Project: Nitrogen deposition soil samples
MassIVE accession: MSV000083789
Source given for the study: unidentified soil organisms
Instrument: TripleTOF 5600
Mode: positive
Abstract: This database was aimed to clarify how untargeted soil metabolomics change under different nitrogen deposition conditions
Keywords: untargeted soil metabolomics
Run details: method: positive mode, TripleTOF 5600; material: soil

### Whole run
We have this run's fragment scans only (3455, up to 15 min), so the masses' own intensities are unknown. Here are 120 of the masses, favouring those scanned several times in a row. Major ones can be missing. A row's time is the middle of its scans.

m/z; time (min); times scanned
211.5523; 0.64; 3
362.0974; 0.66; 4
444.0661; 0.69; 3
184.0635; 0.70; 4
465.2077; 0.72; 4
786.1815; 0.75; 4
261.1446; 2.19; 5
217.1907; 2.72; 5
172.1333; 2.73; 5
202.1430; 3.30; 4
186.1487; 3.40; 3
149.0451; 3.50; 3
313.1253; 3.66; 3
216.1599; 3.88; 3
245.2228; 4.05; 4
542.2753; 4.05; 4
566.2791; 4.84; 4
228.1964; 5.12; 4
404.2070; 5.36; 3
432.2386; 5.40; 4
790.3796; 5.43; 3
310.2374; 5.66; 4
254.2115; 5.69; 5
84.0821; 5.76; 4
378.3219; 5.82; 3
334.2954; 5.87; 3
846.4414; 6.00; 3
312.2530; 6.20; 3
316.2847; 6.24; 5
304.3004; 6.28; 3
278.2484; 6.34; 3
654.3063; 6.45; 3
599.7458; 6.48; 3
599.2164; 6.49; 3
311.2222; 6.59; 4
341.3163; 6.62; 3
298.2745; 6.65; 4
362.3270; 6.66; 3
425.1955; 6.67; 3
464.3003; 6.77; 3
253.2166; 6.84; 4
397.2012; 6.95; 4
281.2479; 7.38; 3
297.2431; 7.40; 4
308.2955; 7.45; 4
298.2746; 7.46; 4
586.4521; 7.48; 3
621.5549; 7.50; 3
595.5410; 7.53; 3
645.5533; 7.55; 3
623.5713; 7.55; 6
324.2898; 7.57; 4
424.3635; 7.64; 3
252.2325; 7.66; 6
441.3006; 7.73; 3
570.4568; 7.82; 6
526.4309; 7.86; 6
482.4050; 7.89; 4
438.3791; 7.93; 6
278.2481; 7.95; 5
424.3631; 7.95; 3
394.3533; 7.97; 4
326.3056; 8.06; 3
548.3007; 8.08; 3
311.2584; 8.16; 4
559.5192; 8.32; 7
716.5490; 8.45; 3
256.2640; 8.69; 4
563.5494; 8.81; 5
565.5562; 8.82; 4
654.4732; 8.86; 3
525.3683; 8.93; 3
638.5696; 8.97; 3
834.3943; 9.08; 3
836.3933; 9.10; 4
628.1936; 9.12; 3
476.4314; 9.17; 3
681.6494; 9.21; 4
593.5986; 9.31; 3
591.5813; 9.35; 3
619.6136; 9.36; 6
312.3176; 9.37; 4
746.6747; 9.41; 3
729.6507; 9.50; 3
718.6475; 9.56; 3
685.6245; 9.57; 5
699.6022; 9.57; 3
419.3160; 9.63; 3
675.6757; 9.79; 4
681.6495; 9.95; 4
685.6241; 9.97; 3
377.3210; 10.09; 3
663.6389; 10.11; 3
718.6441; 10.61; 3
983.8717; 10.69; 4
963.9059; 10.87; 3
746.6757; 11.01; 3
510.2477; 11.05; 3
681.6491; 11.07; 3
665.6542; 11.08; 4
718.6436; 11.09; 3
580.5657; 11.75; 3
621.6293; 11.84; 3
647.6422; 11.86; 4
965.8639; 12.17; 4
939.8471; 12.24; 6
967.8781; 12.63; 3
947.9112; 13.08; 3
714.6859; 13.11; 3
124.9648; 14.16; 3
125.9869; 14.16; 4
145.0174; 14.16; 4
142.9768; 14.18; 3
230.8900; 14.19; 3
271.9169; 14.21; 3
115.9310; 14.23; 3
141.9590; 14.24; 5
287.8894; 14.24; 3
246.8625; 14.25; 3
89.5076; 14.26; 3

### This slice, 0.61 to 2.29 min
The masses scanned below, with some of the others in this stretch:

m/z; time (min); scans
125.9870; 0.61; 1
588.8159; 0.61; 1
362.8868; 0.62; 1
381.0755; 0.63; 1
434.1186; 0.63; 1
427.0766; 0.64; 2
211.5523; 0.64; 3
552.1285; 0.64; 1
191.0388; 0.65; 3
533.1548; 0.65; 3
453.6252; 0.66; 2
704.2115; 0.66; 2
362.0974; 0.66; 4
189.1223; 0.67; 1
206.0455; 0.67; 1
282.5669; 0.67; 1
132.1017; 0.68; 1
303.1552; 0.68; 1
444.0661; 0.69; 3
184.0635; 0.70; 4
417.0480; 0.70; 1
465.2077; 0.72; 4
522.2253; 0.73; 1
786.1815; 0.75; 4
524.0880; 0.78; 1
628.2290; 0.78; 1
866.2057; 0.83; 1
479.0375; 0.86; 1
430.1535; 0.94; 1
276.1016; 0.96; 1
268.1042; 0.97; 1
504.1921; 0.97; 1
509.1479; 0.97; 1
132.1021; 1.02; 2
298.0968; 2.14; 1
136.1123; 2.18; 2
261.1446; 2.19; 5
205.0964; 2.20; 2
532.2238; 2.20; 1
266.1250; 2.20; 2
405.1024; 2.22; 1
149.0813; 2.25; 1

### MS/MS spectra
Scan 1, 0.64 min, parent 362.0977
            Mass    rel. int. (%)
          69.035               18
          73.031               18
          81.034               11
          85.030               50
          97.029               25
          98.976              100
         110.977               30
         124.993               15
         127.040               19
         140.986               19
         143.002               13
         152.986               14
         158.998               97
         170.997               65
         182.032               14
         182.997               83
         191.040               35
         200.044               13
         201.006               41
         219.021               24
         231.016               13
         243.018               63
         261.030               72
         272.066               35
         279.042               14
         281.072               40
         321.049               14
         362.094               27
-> Neutral losses: C6H10O5 to 200.044. Low-mass fragments fit 85.030 C4H5O2+, 69.035 C4H5O+.

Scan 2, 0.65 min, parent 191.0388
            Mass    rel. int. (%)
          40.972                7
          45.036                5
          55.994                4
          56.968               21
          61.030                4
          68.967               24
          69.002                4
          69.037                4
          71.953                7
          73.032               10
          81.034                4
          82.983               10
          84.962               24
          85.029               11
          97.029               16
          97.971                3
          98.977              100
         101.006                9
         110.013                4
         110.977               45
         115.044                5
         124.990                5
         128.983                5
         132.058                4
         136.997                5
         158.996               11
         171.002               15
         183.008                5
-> Probably not a sample metabolite as such: calcium adduct ion, CaC6H14NOCl+. Estimated probability 0.64.

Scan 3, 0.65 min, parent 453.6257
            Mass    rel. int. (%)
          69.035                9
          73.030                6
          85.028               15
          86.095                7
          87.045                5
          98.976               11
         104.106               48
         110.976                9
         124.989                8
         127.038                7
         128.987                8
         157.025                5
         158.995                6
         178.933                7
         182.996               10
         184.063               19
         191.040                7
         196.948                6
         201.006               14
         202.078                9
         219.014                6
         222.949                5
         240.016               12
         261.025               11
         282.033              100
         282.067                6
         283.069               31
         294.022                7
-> Low-mass fragments fit 104.106 C5H14NO+, 87.045 C4H7O2+, 73.030 C3H5O2+, 69.035 C4H5O+. Possible markers: 104.106 (choline).

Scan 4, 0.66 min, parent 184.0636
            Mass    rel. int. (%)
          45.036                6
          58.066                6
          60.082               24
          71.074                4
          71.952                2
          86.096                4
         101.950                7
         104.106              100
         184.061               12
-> [M]+ of C5H14NO4S; best candidate, uncertain: choline sulfate, C[N+](C)(C)CCOS(=O)(=O)[O-]. Estimated probability 0.69.
Fragment ions:
- m/z 58.066 C3H8N+
- m/z 60.082 C3H10N+
- m/z 104.106 C5H14NO+ loss of SO3
Ranked candidates for C5H13NO4S [M]+:
- 0.69 choline sulfate, C[N+](C)(C)CCOS(=O)(=O)[O-]
- 0.31 other

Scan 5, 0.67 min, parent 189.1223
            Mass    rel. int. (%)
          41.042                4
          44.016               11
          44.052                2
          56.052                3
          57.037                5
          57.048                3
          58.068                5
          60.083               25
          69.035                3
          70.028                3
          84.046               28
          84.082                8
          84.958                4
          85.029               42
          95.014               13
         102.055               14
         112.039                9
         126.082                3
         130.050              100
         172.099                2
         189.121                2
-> Ion formula C8H17N2O3+; adduct and structure open. Estimated probability 1.00.
Fragment ions:
- m/z 84.046 C4H6NO+
- m/z 84.082 C5H10N+
- m/z 85.029 C4H5O2+
- m/z 95.014 C5H3O2+
- m/z 102.055 C4H8NO2+ loss of C4H9NO
- m/z 112.039 C5H6NO2+
- m/z 130.050 C5H8NO3+ loss of C3H9N

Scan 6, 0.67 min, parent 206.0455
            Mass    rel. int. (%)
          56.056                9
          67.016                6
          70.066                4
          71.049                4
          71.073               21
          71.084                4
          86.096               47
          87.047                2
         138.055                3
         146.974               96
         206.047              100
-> [M+Na]+ of C5H13NO4S, probably choline sulfate, C[N+](C)(C)CCOS(=O)(=O)[O-]. Estimated probability 0.73. Class: Organic sulfuric acids and derivatives.
Fragment ions:
- m/z 67.016 C2H4NaO+
- m/z 70.066 C4H8N+
- m/z 71.049 C4H7O+
- m/z 86.096 C5H12N+
- m/z 146.974 C2H4NaO4S+ loss of C3H9N
- m/z 206.047 precursor
Ranked candidates for C5H13NO4S [M+Na]+:
- 0.73 choline sulfate, C[N+](C)(C)CCOS(=O)(=O)[O-]
- 0.27 other

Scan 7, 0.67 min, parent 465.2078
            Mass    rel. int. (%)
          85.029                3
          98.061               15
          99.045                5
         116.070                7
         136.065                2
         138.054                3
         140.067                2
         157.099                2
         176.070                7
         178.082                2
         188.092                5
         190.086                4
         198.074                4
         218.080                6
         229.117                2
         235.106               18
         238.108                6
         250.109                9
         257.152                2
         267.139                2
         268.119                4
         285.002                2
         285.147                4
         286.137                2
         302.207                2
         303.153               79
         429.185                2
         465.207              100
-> Tentatively COC1=C(NC(CCC(N)=O)COC2OC(CO)C(O)C(O)C2O)CC(O)(CO)CC1=O or a related isomer (C19H32N2O11, [M+H]+). Estimated probability 0.51.
Fragment ions:
- m/z 85.029 C4H5O2+
- m/z 98.061 C5H8NO+
- m/z 99.045 C5H7O2+
- m/z 116.070 C5H10NO2+
- m/z 176.070 C10H10NO2+
- m/z 188.092 C8H14NO4+
- m/z 190.086 C11H12NO2+
- m/z 218.080 C12H12NO3+
- m/z 238.108 C12H16NO4+
- m/z 250.109 C13H16NO4+
- m/z 268.119 C13H18NO5+
- m/z 285.147 C13H21N2O5+
- m/z 303.153 C13H23N2O6+
- m/z 465.207 precursor
Ranked candidates for C19H32N2O11 [M+H]+:
- 0.38 COC1=C(NC(CCC(N)=O)COC2OC(CO)C(O)C(O)C2O)CC(O)(CO)CC1=O
- 0.18 COC1=C(NC(CCC(N)=O)COC2C(CO)OC(O)C(O)C2O)CC(O)(CO)CC1=O
- 0.03 COC1=C(NC(CO)CCC(N)=O)CC(CO)(OC2C(CO)OC(O)C(O)C2O)CC1=O
- 0.41 other

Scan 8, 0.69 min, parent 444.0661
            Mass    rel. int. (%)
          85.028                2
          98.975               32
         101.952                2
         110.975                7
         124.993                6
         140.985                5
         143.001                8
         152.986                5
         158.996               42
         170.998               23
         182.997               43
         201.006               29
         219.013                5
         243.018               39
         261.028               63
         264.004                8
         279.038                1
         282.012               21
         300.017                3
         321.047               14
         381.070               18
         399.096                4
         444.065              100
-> Neutral losses: C6H10O5 to 282.012, C6H12O6 to 264.004.

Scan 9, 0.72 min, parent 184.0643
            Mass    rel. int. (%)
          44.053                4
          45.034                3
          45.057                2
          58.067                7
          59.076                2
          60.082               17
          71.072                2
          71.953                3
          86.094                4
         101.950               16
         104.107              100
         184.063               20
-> Elutes with scan 6, and together they fit one molecule, C5H13NO4S, as [M+Na]+ there and [M+H]+ here. From this scan alone: [M]+ of C5H14NO4S; best candidate, uncertain: choline sulfate, C[N+](C)(C)CCOS(=O)(=O)[O-]. Estimated probability 0.69.
Fragment ions:
- m/z 58.067 C3H8N+
- m/z 60.082 C3H10N+
- m/z 104.107 C5H14NO+ loss of SO3
- m/z 184.063 precursor
Ranked candidates for C5H13NO4S [M]+:
- 0.69 choline sulfate, C[N+](C)(C)CCOS(=O)(=O)[O-]
- 0.31 other

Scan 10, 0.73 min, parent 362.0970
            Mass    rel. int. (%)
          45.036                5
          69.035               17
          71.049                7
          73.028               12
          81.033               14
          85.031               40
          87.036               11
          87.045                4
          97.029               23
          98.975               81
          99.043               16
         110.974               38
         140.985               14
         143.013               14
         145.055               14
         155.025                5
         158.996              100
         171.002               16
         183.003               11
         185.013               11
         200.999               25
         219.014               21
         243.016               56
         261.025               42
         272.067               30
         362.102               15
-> Low-mass fragments fit 73.028 C3H5O2+.

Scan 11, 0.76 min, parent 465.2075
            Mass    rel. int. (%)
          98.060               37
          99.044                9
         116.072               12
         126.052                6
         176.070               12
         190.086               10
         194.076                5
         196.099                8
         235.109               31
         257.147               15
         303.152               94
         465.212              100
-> Ion formula C19H33N2O11+; adduct and structure open.

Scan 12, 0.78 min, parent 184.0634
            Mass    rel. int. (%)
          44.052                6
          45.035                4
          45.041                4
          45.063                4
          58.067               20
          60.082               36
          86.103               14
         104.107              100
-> Elutes with scan 6, and together they fit one molecule, C5H13NO4S, as [M+Na]+ there and [M+H]+ here. Without that clue: [M]+ of C5H14NO4S; best candidate, uncertain: choline sulfate, C[N+](C)(C)CCOS(=O)(=O)[O-]. A better scan would help confirm this. Estimated probability 0.63.
Fragment ions:
- m/z 104.107 C5H14NO+ loss of SO3
Ranked candidates for C5H13NO4S [M]+:
- 0.63 choline sulfate, C[N+](C)(C)CCOS(=O)(=O)[O-]
- 0.37 other

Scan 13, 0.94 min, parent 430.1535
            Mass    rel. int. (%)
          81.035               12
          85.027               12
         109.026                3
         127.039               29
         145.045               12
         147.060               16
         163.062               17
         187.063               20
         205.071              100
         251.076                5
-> Ion C15H28NO13+, likely [M+NH4]+ of C15H24O13; structure open. Estimated probability 0.94. Class: Organooxygen compounds.
Fragment ions:
- m/z 81.035 C5H5O+
- m/z 85.027 C4H5O2+
- m/z 127.039 C6H7O3+
- m/z 205.071 C8H13O6+
- m/z 251.076 C9H15O8+

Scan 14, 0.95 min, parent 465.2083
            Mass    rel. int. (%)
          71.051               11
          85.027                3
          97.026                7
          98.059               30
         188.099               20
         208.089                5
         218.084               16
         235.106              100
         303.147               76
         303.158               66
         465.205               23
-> Ion C19H33N2O11+, likely [M+H]+ of C19H32N2O11; structure open. A better scan would help confirm this. Estimated probability 0.89.
Fragment ions:
- m/z 98.059 C5H8NO+
- m/z 465.205 precursor
Ranked candidates for C19H32N2O11 [M+H]+:
- 0.34 COC1=C(NC(CCC(N)=O)COC2OC(CO)C(O)C(O)C2O)CC(O)(CO)CC1=O
- 0.16 COC1=C(NC(CCC(N)=O)COC2C(CO)OC(O)C(O)C2O)CC(O)(CO)CC1=O
- 0.03 COC1=C(NC(CO)CCC(N)=O)CC(CO)(OC2C(CO)OC(O)C(O)C2O)CC1=O
- 0.47 other

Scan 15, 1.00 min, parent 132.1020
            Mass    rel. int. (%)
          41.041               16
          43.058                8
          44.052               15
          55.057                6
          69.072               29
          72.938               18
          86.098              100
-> Ion C6H14NO2+, likely [M+H]+ of C6H13NO2; structure open. Estimated probability 0.92. Class: Carboxylic acids and derivatives. A better scan would help confirm this.
Fragment ions:
- m/z 86.098 C5H12N+ loss of CH2O2

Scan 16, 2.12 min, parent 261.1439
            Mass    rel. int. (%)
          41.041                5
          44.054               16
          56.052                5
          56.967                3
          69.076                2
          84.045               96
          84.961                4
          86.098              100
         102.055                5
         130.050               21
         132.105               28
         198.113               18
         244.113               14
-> Neutral formula C11H20N2O5 ([M+H]+); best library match gamma-Glutamylleucine, SMILES CC(C)CC(NC(=O)CCC(N)C(=O)O)C(=O)O. Stereochemistry is not determined.
Fragment ions:
- m/z 84.045 C4H6NO+
- m/z 86.098 C5H12N+
- m/z 102.055 C4H8NO2+
- m/z 130.050 C5H8NO3+
- m/z 198.113 C10H16NO3+ loss of CH5NO2

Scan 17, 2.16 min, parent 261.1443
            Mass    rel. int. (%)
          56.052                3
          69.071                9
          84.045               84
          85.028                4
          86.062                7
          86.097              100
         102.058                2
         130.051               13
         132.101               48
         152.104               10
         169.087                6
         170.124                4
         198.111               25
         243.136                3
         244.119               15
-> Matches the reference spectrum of gamma-Glutamylleucine. Formula C11H20N2O5, ion [M+H]+, structure CC(C)CC(NC(=O)CCC(N)C(=O)O)C(=O)O. Stereochemistry is not determined.
Fragment ions:
- m/z 84.045 C4H6NO+
- m/z 86.097 C5H12N+
- m/z 130.051 C5H8NO3+
- m/z 132.101 C6H14NO2+
- m/z 169.087 C9H13O3+ loss of C2H8N2O2
- m/z 198.111 C10H16NO3+ loss of CH5NO2
- m/z 243.136 C11H19N2O4+ loss of H2O
- m/z 244.119 C11H18NO5+ loss of NH3

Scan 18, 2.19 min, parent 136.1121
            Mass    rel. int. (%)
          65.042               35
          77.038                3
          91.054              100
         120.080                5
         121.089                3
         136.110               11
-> Ion formula C9H14N+; adduct and structure open. Estimated probability 1.00.
Fragment ions:
- m/z 91.054 C7H7+ loss of C2H7N
- m/z 120.080 C8H10N+ loss of CH4

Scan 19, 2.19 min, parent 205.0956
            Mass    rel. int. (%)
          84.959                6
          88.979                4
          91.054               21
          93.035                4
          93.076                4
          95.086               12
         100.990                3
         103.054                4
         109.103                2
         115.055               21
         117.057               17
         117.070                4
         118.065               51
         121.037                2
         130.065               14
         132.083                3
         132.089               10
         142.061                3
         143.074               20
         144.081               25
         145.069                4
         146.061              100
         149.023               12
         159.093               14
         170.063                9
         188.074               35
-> [M+H]+ of Tryptophan (C11H12N2O2); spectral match. NC(Cc1c[nH]c2ccccc12)C(=O)O.
Fragment ions:
- m/z 91.054 C7H7+
- m/z 115.055 C9H7+ loss of C2H6N2O2
- m/z 117.070 C9H9+ loss of C2H4N2O2
- m/z 118.065 C8H8N+ loss of C3H5NO2
- m/z 130.065 C9H8N+ indolylmethyl (quinolinium)
- m/z 144.081 C10H10N+ loss of CH3NO2
- m/z 146.061 C9H8NO+ loss of C2H5NO
- m/z 159.093 C10H11N2+ tryptophan immonium

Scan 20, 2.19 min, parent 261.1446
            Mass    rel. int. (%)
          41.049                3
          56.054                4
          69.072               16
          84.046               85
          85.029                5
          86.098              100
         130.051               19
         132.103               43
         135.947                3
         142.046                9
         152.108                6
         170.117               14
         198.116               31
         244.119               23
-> [M+H]+, C11H20N2O5, CC(C)CC(NC(=O)CCC(N)C(=O)O)C(=O)O, gamma-Glutamylleucine [level 2] Stereochemistry is not determined.
Fragment ions:
- m/z 86.098 C5H12N+
- m/z 130.051 C5H8NO3+
- m/z 132.103 C6H14NO2+
- m/z 152.108 C9H14NO+
- m/z 170.117 C9H16NO2+ loss of C2H5NO3
- m/z 244.119 C11H18NO5+ loss of NH3

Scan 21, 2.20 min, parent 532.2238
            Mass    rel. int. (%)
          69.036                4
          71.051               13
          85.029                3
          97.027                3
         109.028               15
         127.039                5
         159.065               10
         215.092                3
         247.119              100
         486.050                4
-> Candidate ion formulas, none certain: C20H38NO15+, score 0.29.

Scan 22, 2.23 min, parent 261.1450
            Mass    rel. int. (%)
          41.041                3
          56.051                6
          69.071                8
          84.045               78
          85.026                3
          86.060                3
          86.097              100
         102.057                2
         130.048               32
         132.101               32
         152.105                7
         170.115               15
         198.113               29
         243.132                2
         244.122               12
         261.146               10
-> Neutral formula C11H20N2O5 ([M+H]+); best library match gamma-Glutamylleucine, SMILES C(C)(C)CC(NC(=O)CCC(N)C(=O)O)C(=O)O. No standard was run, so an isomer is possible.
Fragment ions:
- m/z 56.051 C3H6N+
- m/z 84.045 C4H6NO+
- m/z 86.060 C4H8NO+
- m/z 86.097 C5H12N+
- m/z 132.101 C6H14NO2+
- m/z 198.113 C10H16NO3+ loss of CH5NO2
- m/z 243.132 C11H19N2O4+ loss of H2O
- m/z 261.146 precursor

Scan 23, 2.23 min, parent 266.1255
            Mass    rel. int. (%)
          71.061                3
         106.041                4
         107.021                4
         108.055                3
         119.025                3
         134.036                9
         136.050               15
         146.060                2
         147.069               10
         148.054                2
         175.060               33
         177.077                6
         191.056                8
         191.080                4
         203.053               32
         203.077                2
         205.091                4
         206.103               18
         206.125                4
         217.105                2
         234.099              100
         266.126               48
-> Ion C11H16N5O3+, likely [M+H]+ of C11H15N5O3; structure open. Estimated probability 0.83.
Fragment ions:
- m/z 134.036 C6H4N3O+
- m/z 136.050 C6H6N3O+
- m/z 177.077 C8H9N4O+ loss of C3H7NO2
- m/z 191.056 C8H7N4O2+ loss of C3H9NO
- m/z 206.103 C9H12N5O+ loss of C2H4O2
- m/z 234.099 C10H12N5O2+ loss of CH4O
- m/z 266.126 precursor

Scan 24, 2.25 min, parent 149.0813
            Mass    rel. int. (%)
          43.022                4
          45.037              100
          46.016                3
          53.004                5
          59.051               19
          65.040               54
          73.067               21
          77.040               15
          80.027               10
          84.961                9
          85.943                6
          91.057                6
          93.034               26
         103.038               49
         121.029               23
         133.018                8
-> Ion formula probably C6H13O4+. Much of the strong signal is not assigned to this ion.

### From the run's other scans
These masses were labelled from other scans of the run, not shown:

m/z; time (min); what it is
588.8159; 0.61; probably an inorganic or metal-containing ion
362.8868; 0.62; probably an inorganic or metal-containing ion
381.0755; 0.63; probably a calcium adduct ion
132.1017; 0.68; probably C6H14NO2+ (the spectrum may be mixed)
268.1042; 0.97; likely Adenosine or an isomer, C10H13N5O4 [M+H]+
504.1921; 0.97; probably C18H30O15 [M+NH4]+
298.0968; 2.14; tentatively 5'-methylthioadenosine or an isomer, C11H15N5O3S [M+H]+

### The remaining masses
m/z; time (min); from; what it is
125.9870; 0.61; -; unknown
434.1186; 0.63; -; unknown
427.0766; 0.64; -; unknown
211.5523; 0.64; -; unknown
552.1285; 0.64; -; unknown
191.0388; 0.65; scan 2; probably a calcium adduct ion
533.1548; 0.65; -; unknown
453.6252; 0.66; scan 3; unknown
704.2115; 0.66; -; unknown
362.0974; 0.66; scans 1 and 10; unknown
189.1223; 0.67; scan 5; C8H17N2O3+
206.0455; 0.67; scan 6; likely choline sulfate, C5H13NO4S [M+Na]+
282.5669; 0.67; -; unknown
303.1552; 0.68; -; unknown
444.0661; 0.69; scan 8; unknown
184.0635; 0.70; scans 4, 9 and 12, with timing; tentatively choline sulfate, C5H14NO4S [M]+, though it may just be [M+H]+ of the molecule that gives 206.0455 (likely choline sulfate)
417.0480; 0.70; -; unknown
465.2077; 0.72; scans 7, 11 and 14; tentatively COC1=C(NC(CCC(N)=O)COC2OC(CO)C(O)C(O)C2O)CC(O)(CO)CC1=O or an isomer, C19H32N2O11 [M+H]+
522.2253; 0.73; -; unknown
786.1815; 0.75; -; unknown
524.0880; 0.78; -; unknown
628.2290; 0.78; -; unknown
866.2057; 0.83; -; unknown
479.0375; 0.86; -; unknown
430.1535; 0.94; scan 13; probably C15H24O13 [M+NH4]+
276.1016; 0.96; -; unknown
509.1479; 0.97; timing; probably [M+Na]+ of the molecule that gives 504.1921 (C18H30O15)
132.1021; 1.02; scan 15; probably C6H13NO2 [M+H]+
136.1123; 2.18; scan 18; C9H14N+
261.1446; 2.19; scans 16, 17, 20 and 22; putatively gamma-Glutamylleucine or an isomer, C11H20N2O5 [M+H]+
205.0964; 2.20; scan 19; putatively Tryptophan, C11H12N2O2 [M+H]+
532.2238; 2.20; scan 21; unknown
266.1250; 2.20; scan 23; probably C11H15N5O3 [M+H]+
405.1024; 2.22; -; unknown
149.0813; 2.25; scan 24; tentatively C6H13O4+ (the spectrum may be mixed)

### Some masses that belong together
- At 0.97 min, 2 masses probably come from one molecule, C18H30O15: 504.1921 [M+NH4]+ and 509.1479 [M+Na]+.